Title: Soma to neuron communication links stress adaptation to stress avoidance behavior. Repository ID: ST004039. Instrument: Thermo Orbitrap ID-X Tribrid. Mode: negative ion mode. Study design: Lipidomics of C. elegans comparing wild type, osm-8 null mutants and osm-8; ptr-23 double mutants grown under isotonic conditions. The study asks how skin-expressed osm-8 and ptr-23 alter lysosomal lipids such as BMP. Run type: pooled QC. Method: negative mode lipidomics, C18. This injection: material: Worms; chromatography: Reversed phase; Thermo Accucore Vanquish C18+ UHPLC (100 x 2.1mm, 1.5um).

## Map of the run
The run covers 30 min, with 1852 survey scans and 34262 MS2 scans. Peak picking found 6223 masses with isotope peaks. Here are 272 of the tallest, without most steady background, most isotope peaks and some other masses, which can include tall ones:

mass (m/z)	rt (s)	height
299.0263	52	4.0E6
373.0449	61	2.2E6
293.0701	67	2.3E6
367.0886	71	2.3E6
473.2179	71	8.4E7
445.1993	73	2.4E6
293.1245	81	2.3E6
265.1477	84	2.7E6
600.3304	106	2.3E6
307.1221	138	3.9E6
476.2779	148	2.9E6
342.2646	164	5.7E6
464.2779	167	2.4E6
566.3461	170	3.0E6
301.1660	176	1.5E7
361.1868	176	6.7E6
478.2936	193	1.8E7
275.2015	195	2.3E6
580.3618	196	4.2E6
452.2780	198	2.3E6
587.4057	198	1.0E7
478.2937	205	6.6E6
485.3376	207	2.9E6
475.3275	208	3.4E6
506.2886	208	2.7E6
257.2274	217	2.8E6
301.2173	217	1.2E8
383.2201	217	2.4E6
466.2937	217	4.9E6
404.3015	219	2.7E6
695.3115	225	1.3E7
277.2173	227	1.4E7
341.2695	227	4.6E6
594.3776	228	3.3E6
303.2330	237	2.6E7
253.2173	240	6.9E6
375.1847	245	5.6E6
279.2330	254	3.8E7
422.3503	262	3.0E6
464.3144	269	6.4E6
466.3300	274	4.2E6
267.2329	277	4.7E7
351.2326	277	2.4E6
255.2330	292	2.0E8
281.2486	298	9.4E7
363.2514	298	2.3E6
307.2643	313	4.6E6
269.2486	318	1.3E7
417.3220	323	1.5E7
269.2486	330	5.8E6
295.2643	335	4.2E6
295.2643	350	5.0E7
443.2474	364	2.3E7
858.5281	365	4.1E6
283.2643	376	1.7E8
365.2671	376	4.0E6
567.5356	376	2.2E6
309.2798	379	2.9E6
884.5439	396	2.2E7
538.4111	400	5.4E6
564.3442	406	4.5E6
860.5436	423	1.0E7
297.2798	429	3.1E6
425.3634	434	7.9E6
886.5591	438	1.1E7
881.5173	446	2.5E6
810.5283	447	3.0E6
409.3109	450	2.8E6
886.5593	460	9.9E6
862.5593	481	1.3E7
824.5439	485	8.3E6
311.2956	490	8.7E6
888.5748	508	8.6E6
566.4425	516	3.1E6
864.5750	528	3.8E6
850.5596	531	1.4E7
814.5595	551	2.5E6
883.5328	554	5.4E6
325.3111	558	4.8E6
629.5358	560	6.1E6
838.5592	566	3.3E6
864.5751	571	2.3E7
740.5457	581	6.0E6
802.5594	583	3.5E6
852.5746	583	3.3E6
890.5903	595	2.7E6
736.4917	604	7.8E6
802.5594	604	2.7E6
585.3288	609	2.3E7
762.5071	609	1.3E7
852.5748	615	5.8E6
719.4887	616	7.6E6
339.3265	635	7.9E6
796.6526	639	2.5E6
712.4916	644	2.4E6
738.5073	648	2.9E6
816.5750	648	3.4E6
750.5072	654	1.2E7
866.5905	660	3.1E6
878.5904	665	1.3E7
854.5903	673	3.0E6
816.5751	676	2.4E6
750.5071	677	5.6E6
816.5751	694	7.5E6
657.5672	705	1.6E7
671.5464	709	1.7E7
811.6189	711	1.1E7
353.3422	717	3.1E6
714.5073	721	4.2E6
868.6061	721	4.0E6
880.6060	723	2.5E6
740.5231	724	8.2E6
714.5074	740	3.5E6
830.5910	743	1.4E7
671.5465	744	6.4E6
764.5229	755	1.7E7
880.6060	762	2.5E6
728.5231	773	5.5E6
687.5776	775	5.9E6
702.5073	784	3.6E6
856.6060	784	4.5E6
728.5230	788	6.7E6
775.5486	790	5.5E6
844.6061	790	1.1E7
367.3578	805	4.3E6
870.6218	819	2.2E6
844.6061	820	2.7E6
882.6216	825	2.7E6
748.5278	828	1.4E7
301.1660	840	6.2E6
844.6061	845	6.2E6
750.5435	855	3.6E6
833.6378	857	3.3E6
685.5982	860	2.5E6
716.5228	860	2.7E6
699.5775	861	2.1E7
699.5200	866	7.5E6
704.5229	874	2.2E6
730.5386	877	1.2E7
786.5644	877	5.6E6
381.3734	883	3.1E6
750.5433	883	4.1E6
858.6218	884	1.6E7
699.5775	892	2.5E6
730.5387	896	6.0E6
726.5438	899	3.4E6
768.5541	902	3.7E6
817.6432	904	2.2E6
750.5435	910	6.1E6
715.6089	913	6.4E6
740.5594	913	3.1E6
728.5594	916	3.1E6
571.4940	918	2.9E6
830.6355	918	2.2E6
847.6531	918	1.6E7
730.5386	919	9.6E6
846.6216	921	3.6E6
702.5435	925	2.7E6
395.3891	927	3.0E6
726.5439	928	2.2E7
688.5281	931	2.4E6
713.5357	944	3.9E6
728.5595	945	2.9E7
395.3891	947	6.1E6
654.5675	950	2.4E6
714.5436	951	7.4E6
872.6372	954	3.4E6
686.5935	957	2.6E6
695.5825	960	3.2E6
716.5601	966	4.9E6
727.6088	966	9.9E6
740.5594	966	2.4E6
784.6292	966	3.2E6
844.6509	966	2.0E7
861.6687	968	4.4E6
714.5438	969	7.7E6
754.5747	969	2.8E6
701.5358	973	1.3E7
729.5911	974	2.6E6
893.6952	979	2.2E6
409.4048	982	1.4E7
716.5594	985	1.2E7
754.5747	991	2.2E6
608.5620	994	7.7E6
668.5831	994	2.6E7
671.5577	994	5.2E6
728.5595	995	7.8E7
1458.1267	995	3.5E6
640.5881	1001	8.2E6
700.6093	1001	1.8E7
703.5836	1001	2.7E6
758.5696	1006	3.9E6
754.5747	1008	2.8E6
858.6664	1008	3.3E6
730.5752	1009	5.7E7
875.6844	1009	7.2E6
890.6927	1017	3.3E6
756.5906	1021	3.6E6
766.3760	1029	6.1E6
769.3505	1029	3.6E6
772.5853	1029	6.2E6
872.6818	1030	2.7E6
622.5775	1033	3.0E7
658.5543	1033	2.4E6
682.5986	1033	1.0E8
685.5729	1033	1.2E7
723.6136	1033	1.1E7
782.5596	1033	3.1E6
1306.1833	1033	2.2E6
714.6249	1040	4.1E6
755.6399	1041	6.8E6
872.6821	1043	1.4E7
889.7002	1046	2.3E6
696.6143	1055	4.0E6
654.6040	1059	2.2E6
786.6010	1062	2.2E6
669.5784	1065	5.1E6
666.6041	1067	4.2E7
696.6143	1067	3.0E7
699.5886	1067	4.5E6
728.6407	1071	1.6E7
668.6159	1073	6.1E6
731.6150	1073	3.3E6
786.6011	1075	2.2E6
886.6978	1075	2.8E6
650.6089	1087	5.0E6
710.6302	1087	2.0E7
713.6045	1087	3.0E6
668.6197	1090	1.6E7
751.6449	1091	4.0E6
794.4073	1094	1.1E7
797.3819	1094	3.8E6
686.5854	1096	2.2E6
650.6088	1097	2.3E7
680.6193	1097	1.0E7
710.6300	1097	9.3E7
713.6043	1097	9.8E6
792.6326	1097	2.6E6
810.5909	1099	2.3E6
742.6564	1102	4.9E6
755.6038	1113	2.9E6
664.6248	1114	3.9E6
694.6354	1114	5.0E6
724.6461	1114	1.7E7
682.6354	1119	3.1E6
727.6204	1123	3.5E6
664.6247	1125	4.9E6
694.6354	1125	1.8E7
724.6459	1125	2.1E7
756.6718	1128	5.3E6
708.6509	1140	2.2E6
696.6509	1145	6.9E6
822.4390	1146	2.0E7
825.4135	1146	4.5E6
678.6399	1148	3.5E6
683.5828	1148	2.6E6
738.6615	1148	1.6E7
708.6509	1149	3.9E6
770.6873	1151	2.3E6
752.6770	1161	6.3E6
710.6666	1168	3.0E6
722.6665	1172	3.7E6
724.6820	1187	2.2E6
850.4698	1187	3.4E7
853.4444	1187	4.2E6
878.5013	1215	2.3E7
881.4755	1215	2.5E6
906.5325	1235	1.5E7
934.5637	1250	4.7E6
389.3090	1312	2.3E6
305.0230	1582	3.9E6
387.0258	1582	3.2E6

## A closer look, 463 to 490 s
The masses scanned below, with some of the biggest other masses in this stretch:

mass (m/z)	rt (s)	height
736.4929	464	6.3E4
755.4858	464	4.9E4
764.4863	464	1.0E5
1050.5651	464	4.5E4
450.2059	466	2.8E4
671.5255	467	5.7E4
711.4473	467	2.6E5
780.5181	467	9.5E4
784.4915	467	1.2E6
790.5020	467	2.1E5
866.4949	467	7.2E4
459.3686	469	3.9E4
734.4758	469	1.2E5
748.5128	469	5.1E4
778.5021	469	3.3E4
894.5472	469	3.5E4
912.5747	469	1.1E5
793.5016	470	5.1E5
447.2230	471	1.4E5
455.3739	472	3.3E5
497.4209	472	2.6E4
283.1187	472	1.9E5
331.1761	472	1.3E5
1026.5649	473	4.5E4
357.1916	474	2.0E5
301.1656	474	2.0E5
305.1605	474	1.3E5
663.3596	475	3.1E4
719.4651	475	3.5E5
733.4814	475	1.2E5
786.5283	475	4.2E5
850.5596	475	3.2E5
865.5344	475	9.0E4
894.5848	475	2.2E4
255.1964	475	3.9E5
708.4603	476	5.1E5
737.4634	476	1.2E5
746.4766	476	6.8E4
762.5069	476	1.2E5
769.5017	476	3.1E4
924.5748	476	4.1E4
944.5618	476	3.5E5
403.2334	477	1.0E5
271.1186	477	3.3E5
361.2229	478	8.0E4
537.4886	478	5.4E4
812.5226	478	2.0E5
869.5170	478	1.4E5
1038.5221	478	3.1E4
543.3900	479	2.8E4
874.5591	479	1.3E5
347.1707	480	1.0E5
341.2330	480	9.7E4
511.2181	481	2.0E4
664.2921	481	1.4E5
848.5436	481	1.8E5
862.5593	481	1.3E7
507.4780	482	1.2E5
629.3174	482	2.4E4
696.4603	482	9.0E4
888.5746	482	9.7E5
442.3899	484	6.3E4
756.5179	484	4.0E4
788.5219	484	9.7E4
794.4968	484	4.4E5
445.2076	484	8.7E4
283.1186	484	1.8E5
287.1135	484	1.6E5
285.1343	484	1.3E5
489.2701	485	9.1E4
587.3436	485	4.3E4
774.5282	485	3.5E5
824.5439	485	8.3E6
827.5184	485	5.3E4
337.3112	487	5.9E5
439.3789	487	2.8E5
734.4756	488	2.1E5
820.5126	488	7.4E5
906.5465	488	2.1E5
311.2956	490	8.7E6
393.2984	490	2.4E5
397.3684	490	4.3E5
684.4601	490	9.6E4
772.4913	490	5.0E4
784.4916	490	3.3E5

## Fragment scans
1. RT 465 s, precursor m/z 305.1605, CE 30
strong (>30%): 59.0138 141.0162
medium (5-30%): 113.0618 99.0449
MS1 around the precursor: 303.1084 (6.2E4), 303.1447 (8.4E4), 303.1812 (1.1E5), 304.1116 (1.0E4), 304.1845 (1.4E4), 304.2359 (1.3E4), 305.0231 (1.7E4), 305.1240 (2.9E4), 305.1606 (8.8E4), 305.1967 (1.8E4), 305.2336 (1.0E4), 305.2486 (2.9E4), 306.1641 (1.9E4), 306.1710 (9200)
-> Best ion formula, uncertain: C14H25O7-. This scan alone may not settle the call. (p = 0.79) The spectrum may be mixed.
Fragment ions: m/z 59.0138 C2H3O2-; m/z 99.0449 C5H7O2-

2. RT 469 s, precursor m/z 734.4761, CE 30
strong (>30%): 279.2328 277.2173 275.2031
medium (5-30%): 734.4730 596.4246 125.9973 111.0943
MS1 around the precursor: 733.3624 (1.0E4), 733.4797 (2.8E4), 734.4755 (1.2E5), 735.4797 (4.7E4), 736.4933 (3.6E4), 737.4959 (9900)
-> Ion C41H69NO8P-, likely [M-H]- of C41H70NO8P; structure open. (p = 0.98). Likely class: Glycerophospholipids.
Fragment ions: m/z 277.2173 C18H29O2-; m/z 279.2328 C18H31O2-; m/z 596.4246 C37H59NO3P-; m/z 734.4730 C41H69NO8P- (precursor)

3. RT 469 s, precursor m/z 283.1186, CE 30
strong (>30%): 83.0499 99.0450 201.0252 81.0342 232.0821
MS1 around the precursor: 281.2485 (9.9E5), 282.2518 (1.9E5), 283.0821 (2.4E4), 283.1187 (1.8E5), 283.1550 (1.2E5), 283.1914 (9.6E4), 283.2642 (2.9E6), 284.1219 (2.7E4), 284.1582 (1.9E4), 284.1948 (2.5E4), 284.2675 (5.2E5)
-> The ion is C14H19O6-. (p = 0.97).
Fragment ions: m/z 81.0342 C5H5O-; m/z 83.0499 C5H7O-; m/z 99.0450 C5H7O2-

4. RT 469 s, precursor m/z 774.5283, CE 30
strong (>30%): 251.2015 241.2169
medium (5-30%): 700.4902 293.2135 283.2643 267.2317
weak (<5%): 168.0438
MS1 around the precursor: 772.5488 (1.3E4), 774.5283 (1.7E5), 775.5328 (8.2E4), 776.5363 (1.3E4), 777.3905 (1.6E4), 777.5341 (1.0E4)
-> Level 3: PC 15:0_16:2 | C39H74NO8P | [M+CH3COO]-.
Fragment ions: m/z 168.0438 C4H11NO4P-; m/z 241.2169 C15H29O2-; m/z 251.2015 C16H27O2-; m/z 283.2643 C18H35O2-; m/z 700.4902 C38H71NO8P- (C3H6O2 lost)

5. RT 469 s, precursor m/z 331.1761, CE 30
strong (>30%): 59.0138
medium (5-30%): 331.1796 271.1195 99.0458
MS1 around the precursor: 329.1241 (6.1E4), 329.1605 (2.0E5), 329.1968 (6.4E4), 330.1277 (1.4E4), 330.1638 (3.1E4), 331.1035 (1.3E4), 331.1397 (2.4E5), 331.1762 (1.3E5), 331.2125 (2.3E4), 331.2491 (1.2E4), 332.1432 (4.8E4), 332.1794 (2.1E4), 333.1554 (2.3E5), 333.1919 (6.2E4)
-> The ion is C16H27O7-. (p = 0.98).
Fragment ions: m/z 59.0138 C2H3O2-; m/z 99.0458 C5H7O2-; m/z 271.1195 C13H19O6- (C3H8O lost); m/z 331.1796 C16H27O7- (precursor)

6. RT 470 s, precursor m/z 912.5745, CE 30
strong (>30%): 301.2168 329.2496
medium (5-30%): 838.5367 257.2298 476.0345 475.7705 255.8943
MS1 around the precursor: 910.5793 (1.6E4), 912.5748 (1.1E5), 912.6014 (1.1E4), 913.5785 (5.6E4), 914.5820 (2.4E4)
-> [M+CH3COO]- of PC 20:5_22:5, C50H80NO8P (rule-based lipid annotation).
Fragment ions: m/z 301.2168 C20H29O2-; m/z 329.2496 C22H33O2-; m/z 838.5367 C49H77NO8P- (C3H6O2 lost)

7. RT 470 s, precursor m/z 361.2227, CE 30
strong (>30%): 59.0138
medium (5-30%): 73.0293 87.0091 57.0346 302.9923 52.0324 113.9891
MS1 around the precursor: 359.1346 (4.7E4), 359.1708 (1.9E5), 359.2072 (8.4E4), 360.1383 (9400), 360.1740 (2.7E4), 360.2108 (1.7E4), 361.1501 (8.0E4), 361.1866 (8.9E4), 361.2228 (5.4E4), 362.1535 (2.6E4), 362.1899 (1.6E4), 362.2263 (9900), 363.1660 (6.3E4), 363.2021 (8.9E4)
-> The ion is C18H33O7-. (p = 0.98).
Fragment ions: m/z 57.0346 C3H5O-; m/z 59.0138 C2H3O2-; m/z 73.0293 C3H5O2-; m/z 87.0091 C3H3O3-

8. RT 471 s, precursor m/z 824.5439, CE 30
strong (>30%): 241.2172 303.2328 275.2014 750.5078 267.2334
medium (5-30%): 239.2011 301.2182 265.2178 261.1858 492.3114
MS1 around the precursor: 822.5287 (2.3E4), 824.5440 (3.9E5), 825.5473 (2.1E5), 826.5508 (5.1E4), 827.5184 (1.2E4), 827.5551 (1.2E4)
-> Fragments are those of a phosphatidylcholine. Mass fits PC 35:5, C43H76NO8P, as [M+CH3COO]-.
Fragment ions: m/z 239.2011 C15H27O2-; m/z 241.2172 C15H29O2-; m/z 261.1858 C17H25O2-; m/z 265.2178 C17H29O2-; m/z 267.2334 C17H31O2-; m/z 275.2014 C18H27O2-; m/z 301.2182 C20H29O2-; m/z 303.2328 C20H31O2-; m/z 750.5078 C42H73NO8P- (C3H6O2 lost)

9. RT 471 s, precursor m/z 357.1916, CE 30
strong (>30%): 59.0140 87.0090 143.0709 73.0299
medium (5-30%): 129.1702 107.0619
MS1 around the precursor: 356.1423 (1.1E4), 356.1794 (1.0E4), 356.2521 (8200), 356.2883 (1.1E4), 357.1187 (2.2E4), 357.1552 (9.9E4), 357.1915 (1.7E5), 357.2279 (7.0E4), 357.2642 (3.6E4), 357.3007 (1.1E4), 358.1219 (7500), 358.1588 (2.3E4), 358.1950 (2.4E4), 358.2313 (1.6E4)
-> The ion is C18H29O7-. (p = 0.98).
Fragment ions: m/z 59.0140 C2H3O2-; m/z 73.0299 C3H5O2-; m/z 87.0090 C3H3O3-; m/z 143.0709 C7H11O3-

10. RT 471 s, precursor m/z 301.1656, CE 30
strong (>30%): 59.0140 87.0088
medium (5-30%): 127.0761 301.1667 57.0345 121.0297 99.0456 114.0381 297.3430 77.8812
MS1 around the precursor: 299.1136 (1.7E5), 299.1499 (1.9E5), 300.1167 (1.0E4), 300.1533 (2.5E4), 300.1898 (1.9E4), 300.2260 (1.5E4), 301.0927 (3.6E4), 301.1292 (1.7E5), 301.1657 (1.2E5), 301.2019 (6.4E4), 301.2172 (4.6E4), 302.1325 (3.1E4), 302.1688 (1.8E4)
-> The ion is C15H25O6-. (p = 1.00).
Fragment ions: m/z 57.0345 C3H5O-; m/z 59.0140 C2H3O2-; m/z 87.0088 C3H3O3-; m/z 99.0456 C5H7O2-; m/z 121.0297 C7H5O2-; m/z 127.0761 C7H11O2-; m/z 301.1667 C15H25O6- (precursor)

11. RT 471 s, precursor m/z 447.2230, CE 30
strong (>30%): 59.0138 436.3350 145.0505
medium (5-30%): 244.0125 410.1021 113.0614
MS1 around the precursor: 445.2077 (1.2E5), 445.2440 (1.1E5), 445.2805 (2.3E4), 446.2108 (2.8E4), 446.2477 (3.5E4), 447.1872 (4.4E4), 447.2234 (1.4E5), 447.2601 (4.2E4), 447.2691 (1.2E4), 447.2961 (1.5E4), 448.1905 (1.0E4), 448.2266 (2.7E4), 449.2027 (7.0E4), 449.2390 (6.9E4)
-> The ion is C21H35O10-. (p = 0.97).
Fragment ions: m/z 59.0138 C2H3O2-; m/z 113.0614 C6H9O2-; m/z 145.0505 C6H9O4-

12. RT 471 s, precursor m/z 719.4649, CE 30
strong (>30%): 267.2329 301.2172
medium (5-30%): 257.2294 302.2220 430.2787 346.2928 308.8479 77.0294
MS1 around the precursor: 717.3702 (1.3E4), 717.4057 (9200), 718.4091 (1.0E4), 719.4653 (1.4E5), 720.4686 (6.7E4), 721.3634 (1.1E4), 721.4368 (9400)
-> Ion C41H68O8P-, likely [M-H]- of C41H69O8P; structure open. (p = 0.98).
Fragment ions: m/z 267.2329 C17H31O2-; m/z 301.2172 C20H29O2-
Candidates for C41H69O8P [M-H]-, with the chance of each: 49% CCC=CCC=CCC=CCC=CCC=CCCCC(=O)OC(COC(=O)CCCCCCCC=CCCCCCCC)COP(=O)(O)OC; 3% CCC=CCC=CCC=CCC=CCCCCC(=O)OC(COC(=O)CCCCCCCC=CCC=CCCCCCC)COP(=O)(O)OC; 3% CCC=CCC=CCC=CCC=CCC=CCCCC(=O)OCC(COP(=O)(O)OC)OC(=O)CCCCCCCC=CCCCCCCC (in silico); 45% none of these

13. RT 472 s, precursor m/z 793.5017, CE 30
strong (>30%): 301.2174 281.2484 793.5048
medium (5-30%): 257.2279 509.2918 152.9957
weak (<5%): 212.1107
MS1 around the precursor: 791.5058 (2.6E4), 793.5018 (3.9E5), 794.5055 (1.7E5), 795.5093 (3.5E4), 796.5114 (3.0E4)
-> The fragments point to phosphatidylglycerol (or its isomer BMP): PG 18:1_20:5, C44H75O10P, [M-H]-. Chain lengths come from the fragments; sn-positions and double-bond positions are open.
Fragment ions: m/z 152.9957 C3H6O5P-; m/z 257.2279 C19H29-; m/z 281.2484 C18H33O2-; m/z 301.2174 C20H29O2-; m/z 793.5048 C44H74O10P- (precursor)

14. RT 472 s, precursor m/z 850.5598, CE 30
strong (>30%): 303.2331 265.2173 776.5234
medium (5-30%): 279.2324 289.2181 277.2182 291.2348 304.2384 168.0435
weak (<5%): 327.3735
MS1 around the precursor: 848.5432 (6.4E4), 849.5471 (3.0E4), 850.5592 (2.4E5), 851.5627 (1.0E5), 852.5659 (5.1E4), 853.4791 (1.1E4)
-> Fragments are those of a phosphatidylcholine. Mass fits PC 17:2_20:4, C45H78NO8P, as [M+CH3COO]-.
Fragment ions: m/z 168.0435 C4H11NO4P-; m/z 265.2173 C17H29O2-; m/z 277.2182 C18H29O2-; m/z 279.2324 C18H31O2-; m/z 289.2181 C19H29O2-; m/z 303.2331 C20H31O2-; m/z 776.5234 C44H75NO8P- (C3H6O2 lost)

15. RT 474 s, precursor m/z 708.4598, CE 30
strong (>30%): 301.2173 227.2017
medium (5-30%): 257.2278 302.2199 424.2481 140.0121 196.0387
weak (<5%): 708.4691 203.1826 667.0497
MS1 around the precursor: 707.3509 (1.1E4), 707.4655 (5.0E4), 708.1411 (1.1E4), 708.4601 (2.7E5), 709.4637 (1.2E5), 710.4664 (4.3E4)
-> phosphatidylethanolamine; PE 14:0_20:5; C39H68NO8P; [M-H]-.
Fragment ions: m/z 140.0121 C2H7NO4P-; m/z 196.0387 C5H11NO5P-; m/z 227.2017 C14H27O2-; m/z 257.2278 C19H29-; m/z 301.2173 C20H29O2-; m/z 424.2481 C19H39NO7P-; m/z 708.4691 C39H67NO8P- (precursor)

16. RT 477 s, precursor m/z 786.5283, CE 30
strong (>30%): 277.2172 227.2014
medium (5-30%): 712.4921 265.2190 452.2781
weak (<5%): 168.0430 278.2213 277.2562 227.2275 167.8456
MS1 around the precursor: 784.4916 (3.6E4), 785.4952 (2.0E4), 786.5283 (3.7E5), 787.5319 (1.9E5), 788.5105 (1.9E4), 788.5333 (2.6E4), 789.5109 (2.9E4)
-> PC 14:0_18:3, C40H74NO8P, [M+CH3COO]-; phosphatidylcholine by its class-specific fragments.
Fragment ions: m/z 168.0430 C4H11NO4P-; m/z 227.2014 C14H27O2-; m/z 277.2172 C18H29O2-; m/z 452.2781 C21H43NO7P-; m/z 712.4921 C39H71NO8P- (C3H6O2 lost)

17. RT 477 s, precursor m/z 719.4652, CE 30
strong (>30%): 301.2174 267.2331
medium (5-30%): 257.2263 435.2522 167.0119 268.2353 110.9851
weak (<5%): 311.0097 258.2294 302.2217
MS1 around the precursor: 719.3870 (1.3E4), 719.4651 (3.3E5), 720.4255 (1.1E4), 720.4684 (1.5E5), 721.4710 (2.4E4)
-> Ion C41H68O8P-, likely [M-H]- of C41H69O8P; structure open. (p = 0.99).
Fragment ions: m/z 110.9851 CH4O4P-; m/z 167.0119 C4H8O5P-; m/z 267.2331 C17H31O2-; m/z 301.2174 C20H29O2-; m/z 435.2522 C21H40O7P-
Candidates for C41H69O8P [M-H]-, with the chance of each: 49% CCC=CCC=CCC=CCC=CCC=CCCCC(=O)OC(COC(=O)CCCCCCCC=CCCCCCCC)COP(=O)(O)OC; 3% CCC=CCC=CCC=CCC=CCCCCC(=O)OC(COC(=O)CCCCCCCC=CCC=CCCCCCC)COP(=O)(O)OC; 3% CCC=CCC=CCC=CCC=CCC=CCCCC(=O)OCC(COP(=O)(O)OC)OC(=O)CCCCCCCC=CCCCCCCC (in silico); 45% none of these

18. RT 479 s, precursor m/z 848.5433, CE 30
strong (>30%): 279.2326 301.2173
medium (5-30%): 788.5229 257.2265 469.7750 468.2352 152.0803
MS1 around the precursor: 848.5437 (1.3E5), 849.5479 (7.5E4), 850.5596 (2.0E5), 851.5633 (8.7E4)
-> Fragments are those of a phosphatidylcholine. Mass fits PC 18:2_20:5, C46H78NO8P, as [M+HCOO]-.
Fragment ions: m/z 257.2265 C19H29-; m/z 279.2326 C18H31O2-; m/z 301.2173 C20H29O2-; m/z 788.5229 C45H75NO8P- (C2H4O2 lost)

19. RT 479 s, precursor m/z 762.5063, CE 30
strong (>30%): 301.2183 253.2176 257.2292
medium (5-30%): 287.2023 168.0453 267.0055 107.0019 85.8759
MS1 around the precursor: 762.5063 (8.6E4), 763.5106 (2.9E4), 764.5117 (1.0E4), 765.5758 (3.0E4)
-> Ion C43H73NO8P-, likely [M-H]- of C43H74NO8P; structure open. (p = 0.97).
Fragment ions: m/z 168.0453 C11H6NO-; m/z 253.2176 C16H29O2-; m/z 267.0055 C11H8O6P-; m/z 287.2023 C19H27O2-

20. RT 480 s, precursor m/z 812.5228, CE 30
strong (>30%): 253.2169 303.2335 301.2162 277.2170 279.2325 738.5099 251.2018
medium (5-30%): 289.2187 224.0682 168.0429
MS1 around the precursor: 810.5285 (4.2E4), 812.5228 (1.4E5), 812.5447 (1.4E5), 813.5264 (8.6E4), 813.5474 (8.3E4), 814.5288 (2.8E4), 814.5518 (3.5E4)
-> Ion C47H75NO8P-, likely [M-H]- of C47H76NO8P; structure open. (p = 0.97) Likely class: Glycerophospholipids. The spectrum may be mixed.
Fragment ions: m/z 168.0429 C4H11NO4P-; m/z 224.0682 C11H12O5-•; m/z 251.2018 C16H27O2-; m/z 253.2169 C16H29O2-; m/z 277.2170 C18H29O2-; m/z 279.2325 C18H31O2-; m/z 303.2335 C20H31O2-
Candidates for C47H76NO8P [M-H]-, with the chance of each: 26% CCC=CCC=CCC=CCC=CCC=CCCCC(=O)OC(COC(=O)CCCCCCC=CCC=CCC=CCC=CCC)COP(=O)(O)OCCN(C)C; 5% CCC=CCC=CCC=CCC=CCC=CCC=CCCC(=O)OCC(COP(=O)(O)OCCN(C)C)OC(=O)CCCCCCCC=CCC=CCC=CCC; 5% PE-NMe2(18:3(6Z,9Z,12Z)/22:6(4Z,7Z,10Z,13Z,16Z,19Z)), CCC=CCC=CCC=CCC=CCC=CCC=CCCC(=O)OC(COC(=O)CCCCC=CCC=CCC=CCCCCC)COP(=O)(O)OCCN(C)C; 64% none of these

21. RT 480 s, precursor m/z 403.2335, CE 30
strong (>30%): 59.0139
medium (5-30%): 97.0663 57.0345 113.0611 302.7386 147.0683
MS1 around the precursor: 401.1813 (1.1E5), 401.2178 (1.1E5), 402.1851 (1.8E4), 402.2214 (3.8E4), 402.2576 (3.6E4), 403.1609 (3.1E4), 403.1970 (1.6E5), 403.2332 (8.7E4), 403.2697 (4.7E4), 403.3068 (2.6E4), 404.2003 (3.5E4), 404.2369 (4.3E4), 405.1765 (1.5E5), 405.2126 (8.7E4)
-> The ion is C20H35O8-. (p = 0.98).
Fragment ions: m/z 57.0345 C3H5O-; m/z 59.0139 C2H3O2-; m/z 97.0663 C6H9O-; m/z 113.0611 C6H9O2-

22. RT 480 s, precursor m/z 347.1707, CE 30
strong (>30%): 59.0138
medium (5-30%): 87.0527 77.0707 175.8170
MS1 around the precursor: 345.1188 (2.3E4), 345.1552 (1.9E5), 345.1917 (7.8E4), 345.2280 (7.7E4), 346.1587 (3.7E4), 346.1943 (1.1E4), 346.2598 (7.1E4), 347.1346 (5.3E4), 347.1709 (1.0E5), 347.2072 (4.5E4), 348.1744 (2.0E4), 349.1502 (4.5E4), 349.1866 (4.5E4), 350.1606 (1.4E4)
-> The ion is C16H27O8-. (p = 0.92).
Fragment ions: m/z 59.0138 C2H3O2-

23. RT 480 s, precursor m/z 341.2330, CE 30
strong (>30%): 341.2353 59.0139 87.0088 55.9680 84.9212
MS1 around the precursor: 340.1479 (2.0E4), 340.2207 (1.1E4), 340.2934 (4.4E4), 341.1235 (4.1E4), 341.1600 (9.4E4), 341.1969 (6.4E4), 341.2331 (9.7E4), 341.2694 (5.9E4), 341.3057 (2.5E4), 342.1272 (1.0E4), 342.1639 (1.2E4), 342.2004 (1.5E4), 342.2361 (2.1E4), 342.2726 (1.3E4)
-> The ion is C19H33O5-. (p = 0.94).
Fragment ions: m/z 59.0139 C2H3O2-; m/z 87.0088 C3H3O3-; m/z 341.2353 C19H33O5- (precursor)

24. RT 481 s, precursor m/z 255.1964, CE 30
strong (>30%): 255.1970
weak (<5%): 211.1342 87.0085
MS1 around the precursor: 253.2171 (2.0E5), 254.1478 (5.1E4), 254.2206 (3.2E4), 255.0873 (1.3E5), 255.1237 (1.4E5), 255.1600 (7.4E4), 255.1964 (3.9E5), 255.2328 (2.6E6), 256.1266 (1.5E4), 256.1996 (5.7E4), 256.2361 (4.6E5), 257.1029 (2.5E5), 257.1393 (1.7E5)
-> The ion is C15H27O3-. (p = 0.98).
Fragment ions: m/z 87.0085 C3H3O3-; m/z 211.1342 C12H19O3- (C3H8 lost); m/z 255.1970 C15H27O3- (precursor)

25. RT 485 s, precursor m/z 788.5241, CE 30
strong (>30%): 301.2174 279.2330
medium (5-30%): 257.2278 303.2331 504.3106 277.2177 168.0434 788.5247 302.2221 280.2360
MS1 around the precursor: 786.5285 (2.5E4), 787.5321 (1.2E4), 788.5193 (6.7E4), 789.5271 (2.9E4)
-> Ion C45H75NO8P-, likely [M-H]- of C45H76NO8P; structure open. (p = 1.00).
Fragment ions: m/z 168.0434 C4H11NO4P-; m/z 257.2278 C19H29-; m/z 277.2177 C18H29O2-; m/z 279.2330 C18H31O2-; m/z 301.2174 C20H29O2-; m/z 303.2331 C20H31O2-; m/z 504.3106 C25H47NO7P-; m/z 788.5247 C45H75NO8P- (precursor)
Candidates for C45H76NO8P [M-H]-, with the chance of each: 43% CCC=CCC=CCC=CCC=CCC=CCCCC(=O)OC(COC(=O)CCCCCCCC=CCC=CCCCCC)COP(=O)(O)OCCN(C)C; 27% CCC=CCC=CCC=CCC=CCC=CCCCC(=O)OCC(COP(=O)(O)OCCN(C)C)OC(=O)CCCCCCCC=CCC=CCCCCC; 30% none of these

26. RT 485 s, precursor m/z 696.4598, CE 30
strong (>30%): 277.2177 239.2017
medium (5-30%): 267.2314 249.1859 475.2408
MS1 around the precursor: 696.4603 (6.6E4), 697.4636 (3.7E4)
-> Best ion formula, uncertain: C38H67NO8P-.
Fragment ions: m/z 239.2017 C15H27O2-; m/z 249.1859 C16H25O2-; m/z 277.2177 C18H29O2-

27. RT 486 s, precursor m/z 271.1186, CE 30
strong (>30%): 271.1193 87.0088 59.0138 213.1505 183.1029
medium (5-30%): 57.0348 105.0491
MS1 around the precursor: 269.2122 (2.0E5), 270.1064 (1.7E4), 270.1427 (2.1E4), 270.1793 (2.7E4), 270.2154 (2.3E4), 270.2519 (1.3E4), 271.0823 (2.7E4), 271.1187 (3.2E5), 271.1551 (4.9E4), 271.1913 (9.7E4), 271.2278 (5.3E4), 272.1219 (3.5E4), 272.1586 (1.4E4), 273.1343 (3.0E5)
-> Best ion formula, uncertain: C13H19O6-. (p = 0.62).
Fragment ions: m/z 57.0348 C3H5O-; m/z 59.0138 C2H3O2-; m/z 87.0088 C3H3O3-; m/z 183.1029 C10H15O3- (C3H4O3 lost); m/z 271.1193 C13H19O6- (precursor)

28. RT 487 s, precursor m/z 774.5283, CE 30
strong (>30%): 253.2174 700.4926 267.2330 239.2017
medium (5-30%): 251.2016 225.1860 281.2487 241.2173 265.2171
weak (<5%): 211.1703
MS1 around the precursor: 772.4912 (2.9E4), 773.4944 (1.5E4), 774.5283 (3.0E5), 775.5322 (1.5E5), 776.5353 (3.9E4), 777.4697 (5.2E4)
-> Level 3: PC 31:2 | C39H74NO8P | [M+CH3COO]-. Only the total of carbons and double bonds is known.
Fragment ions: m/z 211.1703 C13H23O2-; m/z 225.1860 C14H25O2-; m/z 239.2017 C15H27O2-; m/z 241.2173 C15H29O2-; m/z 251.2016 C16H27O2-; m/z 253.2174 C16H29O2-; m/z 265.2171 C17H29O2-; m/z 267.2330 C17H31O2-; m/z 281.2487 C18H33O2-; m/z 700.4926 C38H71NO8P- (C3H6O2 lost)

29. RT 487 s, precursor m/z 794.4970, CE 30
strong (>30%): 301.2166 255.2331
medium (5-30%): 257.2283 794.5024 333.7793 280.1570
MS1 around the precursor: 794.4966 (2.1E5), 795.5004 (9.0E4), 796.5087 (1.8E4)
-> Best ion formula, uncertain: C43H73NO10P-. (p = 0.83).
Fragment ions: m/z 255.2331 C16H31O2-; m/z 257.2283 C19H29-; m/z 301.2166 C20H29O2-; m/z 794.5024 C43H73NO10P- (precursor)

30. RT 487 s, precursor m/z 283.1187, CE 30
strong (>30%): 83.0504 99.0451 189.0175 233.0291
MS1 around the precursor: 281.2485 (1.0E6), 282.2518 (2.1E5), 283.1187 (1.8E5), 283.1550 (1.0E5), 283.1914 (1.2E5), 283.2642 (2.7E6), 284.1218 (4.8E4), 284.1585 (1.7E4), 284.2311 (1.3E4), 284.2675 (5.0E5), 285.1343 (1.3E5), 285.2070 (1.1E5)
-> Best ion formula, uncertain: C14H19O6-. (p = 0.87) The spectrum may be mixed.
Fragment ions: m/z 83.0504 C5H7O-; m/z 99.0451 C5H7O2-

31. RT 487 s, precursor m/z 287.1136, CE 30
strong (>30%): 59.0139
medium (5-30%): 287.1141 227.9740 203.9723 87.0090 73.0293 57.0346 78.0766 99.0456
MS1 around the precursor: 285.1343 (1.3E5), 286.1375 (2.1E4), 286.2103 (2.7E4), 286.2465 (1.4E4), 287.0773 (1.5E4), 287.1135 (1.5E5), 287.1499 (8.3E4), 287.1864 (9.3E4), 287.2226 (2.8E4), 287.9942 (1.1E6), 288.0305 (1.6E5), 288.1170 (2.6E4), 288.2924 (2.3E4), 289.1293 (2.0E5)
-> Best ion formula, uncertain: C13H19O7-. (p = 0.56) The spectrum may be mixed.
Fragment ions: m/z 57.0346 C3H5O-; m/z 59.0139 C2H3O2-; m/z 73.0293 C3H5O2-; m/z 87.0090 C3H3O3-; m/z 99.0456 C5H7O2-; m/z 287.1141 C13H19O7- (precursor)

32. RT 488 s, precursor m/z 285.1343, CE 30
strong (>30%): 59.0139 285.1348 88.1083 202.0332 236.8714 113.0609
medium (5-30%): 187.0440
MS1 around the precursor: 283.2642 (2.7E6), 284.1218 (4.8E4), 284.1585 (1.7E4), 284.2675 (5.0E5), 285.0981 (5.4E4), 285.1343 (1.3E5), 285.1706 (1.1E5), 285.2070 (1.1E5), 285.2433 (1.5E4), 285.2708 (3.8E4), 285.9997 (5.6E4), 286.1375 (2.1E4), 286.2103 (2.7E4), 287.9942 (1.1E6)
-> Best ion formula, uncertain: C14H21O6-. This scan alone may not settle the call. The spectrum may be mixed.

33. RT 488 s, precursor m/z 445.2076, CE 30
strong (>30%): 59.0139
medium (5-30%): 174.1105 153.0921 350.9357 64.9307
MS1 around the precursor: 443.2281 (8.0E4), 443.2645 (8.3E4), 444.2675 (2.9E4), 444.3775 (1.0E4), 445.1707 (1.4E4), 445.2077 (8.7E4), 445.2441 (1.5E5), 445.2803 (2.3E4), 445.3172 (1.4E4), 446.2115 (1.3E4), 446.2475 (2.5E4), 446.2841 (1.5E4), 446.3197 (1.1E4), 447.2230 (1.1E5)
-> Best ion formula, uncertain: C21H33O10-. This scan alone may not settle the call. (p = 0.77) The spectrum may be mixed.
Fragment ions: m/z 59.0139 C2H3O2-; m/z 153.0921 C9H13O2-

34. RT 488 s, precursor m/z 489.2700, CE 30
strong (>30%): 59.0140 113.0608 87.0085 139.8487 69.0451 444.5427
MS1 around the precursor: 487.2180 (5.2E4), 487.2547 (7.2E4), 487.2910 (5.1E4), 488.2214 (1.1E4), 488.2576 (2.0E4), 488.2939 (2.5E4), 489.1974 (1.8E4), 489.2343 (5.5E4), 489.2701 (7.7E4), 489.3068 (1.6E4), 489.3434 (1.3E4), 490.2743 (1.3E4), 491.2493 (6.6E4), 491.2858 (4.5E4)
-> Best ion formula, uncertain: C24H41O10-. Another ion of the same compound would help confirm this. (p = 0.86) The spectrum may be mixed.
Fragment ions: m/z 59.0140 C2H3O2-; m/z 87.0085 C3H3O3-; m/z 113.0608 C6H9O2-

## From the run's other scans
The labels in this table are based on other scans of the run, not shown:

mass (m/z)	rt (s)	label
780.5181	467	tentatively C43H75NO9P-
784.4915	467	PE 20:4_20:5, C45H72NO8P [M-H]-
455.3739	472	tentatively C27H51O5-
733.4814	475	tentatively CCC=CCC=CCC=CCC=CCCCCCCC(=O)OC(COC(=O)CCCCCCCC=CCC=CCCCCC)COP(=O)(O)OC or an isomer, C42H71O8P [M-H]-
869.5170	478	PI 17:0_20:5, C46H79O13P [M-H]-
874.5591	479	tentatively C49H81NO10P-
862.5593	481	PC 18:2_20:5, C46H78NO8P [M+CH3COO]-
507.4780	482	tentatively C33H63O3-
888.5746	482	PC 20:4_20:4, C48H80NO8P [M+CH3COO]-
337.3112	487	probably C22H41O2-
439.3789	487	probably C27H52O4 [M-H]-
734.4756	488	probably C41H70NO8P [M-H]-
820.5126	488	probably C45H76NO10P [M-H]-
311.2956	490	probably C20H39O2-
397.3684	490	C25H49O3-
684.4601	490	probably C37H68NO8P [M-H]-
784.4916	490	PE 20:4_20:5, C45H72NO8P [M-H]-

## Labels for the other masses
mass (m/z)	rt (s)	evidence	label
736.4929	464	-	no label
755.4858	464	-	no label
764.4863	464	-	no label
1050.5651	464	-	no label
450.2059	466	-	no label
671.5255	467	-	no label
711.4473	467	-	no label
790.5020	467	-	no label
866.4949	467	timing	probably [M-H+CH3COONa]- of the molecule that gives 784.4915 (PE 20:4_20:5)
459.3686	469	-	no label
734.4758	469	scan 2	probably C41H70NO8P [M-H]-
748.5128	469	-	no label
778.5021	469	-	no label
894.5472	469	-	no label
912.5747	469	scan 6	PC 20:5_22:5, C50H80NO8P [M+CH3COO]-
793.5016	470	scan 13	PG 18:1_20:5 or its isomer BMP, C44H75O10P [M-H]-
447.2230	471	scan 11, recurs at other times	C21H35O10- (perhaps background, or a peak's tail)
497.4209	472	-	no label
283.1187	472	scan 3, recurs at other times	C14H19O6- (perhaps background, or a peak's tail)
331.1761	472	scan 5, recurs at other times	C16H27O7- (perhaps background, or a peak's tail)
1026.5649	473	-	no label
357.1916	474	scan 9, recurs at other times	C18H29O7- (perhaps background, or a peak's tail)
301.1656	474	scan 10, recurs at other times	C15H25O6- (perhaps background, or a peak's tail)
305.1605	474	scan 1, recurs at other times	tentatively C14H25O7- (the spectrum may be mixed) (perhaps background, or a peak's tail)
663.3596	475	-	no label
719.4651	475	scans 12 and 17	probably C41H69O8P [M-H]-
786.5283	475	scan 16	PC 14:0_18:3, C40H74NO8P [M+CH3COO]-
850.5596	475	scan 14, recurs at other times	PC 17:2_20:4, C45H78NO8P [M+CH3COO]- (perhaps background, or a peak's tail)
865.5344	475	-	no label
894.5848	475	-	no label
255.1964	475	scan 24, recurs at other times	C15H27O3- (perhaps background, or a peak's tail)
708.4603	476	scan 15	PE 14:0_20:5, C39H68NO8P [M-H]-
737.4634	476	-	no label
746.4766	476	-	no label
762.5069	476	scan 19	probably C43H74NO8P [M-H]-
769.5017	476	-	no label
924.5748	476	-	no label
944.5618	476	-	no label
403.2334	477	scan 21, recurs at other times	C20H35O8- (perhaps background, or a peak's tail)
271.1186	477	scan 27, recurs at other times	tentatively C13H19O6- (perhaps background, or a peak's tail)
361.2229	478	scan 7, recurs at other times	C18H33O7- (perhaps background, or a peak's tail)
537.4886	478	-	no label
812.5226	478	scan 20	probably C47H76NO8P [M-H]- (the spectrum may be mixed)
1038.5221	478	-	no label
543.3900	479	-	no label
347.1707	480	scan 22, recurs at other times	C16H27O8- (perhaps background, or a peak's tail)
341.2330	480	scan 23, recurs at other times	C19H33O5- (perhaps background, or a peak's tail)
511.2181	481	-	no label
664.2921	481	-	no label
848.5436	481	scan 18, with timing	probably [M+HCOO]- of the molecule that gives 862.5593 (PC 18:2_20:5)
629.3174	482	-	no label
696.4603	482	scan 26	tentatively C38H67NO8P-
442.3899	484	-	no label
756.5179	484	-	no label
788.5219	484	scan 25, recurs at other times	probably C45H76NO8P [M-H]- (perhaps background, or a peak's tail)
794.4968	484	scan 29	tentatively C43H73NO10P-
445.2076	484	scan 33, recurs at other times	tentatively C21H33O10- (the spectrum may be mixed) (perhaps background, or a peak's tail)
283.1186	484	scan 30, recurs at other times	tentatively C14H19O6- (the spectrum may be mixed) (perhaps background, or a peak's tail)
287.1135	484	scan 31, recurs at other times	tentatively C13H19O7- (the spectrum may be mixed) (perhaps background, or a peak's tail)
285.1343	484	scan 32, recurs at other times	tentatively C14H21O6- (the spectrum may be mixed) (perhaps background, or a peak's tail)
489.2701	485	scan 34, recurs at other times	tentatively C24H41O10- (the spectrum may be mixed) (perhaps background, or a peak's tail)
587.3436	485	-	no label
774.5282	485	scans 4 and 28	PC 15:0_16:2, C39H74NO8P [M+CH3COO]-
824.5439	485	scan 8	PC 35:5, C43H76NO8P [M+CH3COO]-
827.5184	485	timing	probably [M+NO3]- of the molecule that gives 824.5439 (PC 35:5)
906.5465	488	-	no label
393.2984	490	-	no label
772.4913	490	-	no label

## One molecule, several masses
- At 467 s, 2 masses probably come from one molecule, PE 20:4_20:5 (C45H72NO8P): 784.4915 [M-H]- and 866.4949 [M-H+CH3COONa]-.
- At 481 s, 2 masses probably come from one molecule, PC 18:2_20:5 (C46H78NO8P): 862.5593 [M+CH3COO]- and 848.5436 [M+HCOO]-.
- At 485 s, 2 masses probably come from one molecule, PC 35:5 (C43H76NO8P): 824.5439 [M+CH3COO]- and 827.5184 [M+NO3]-.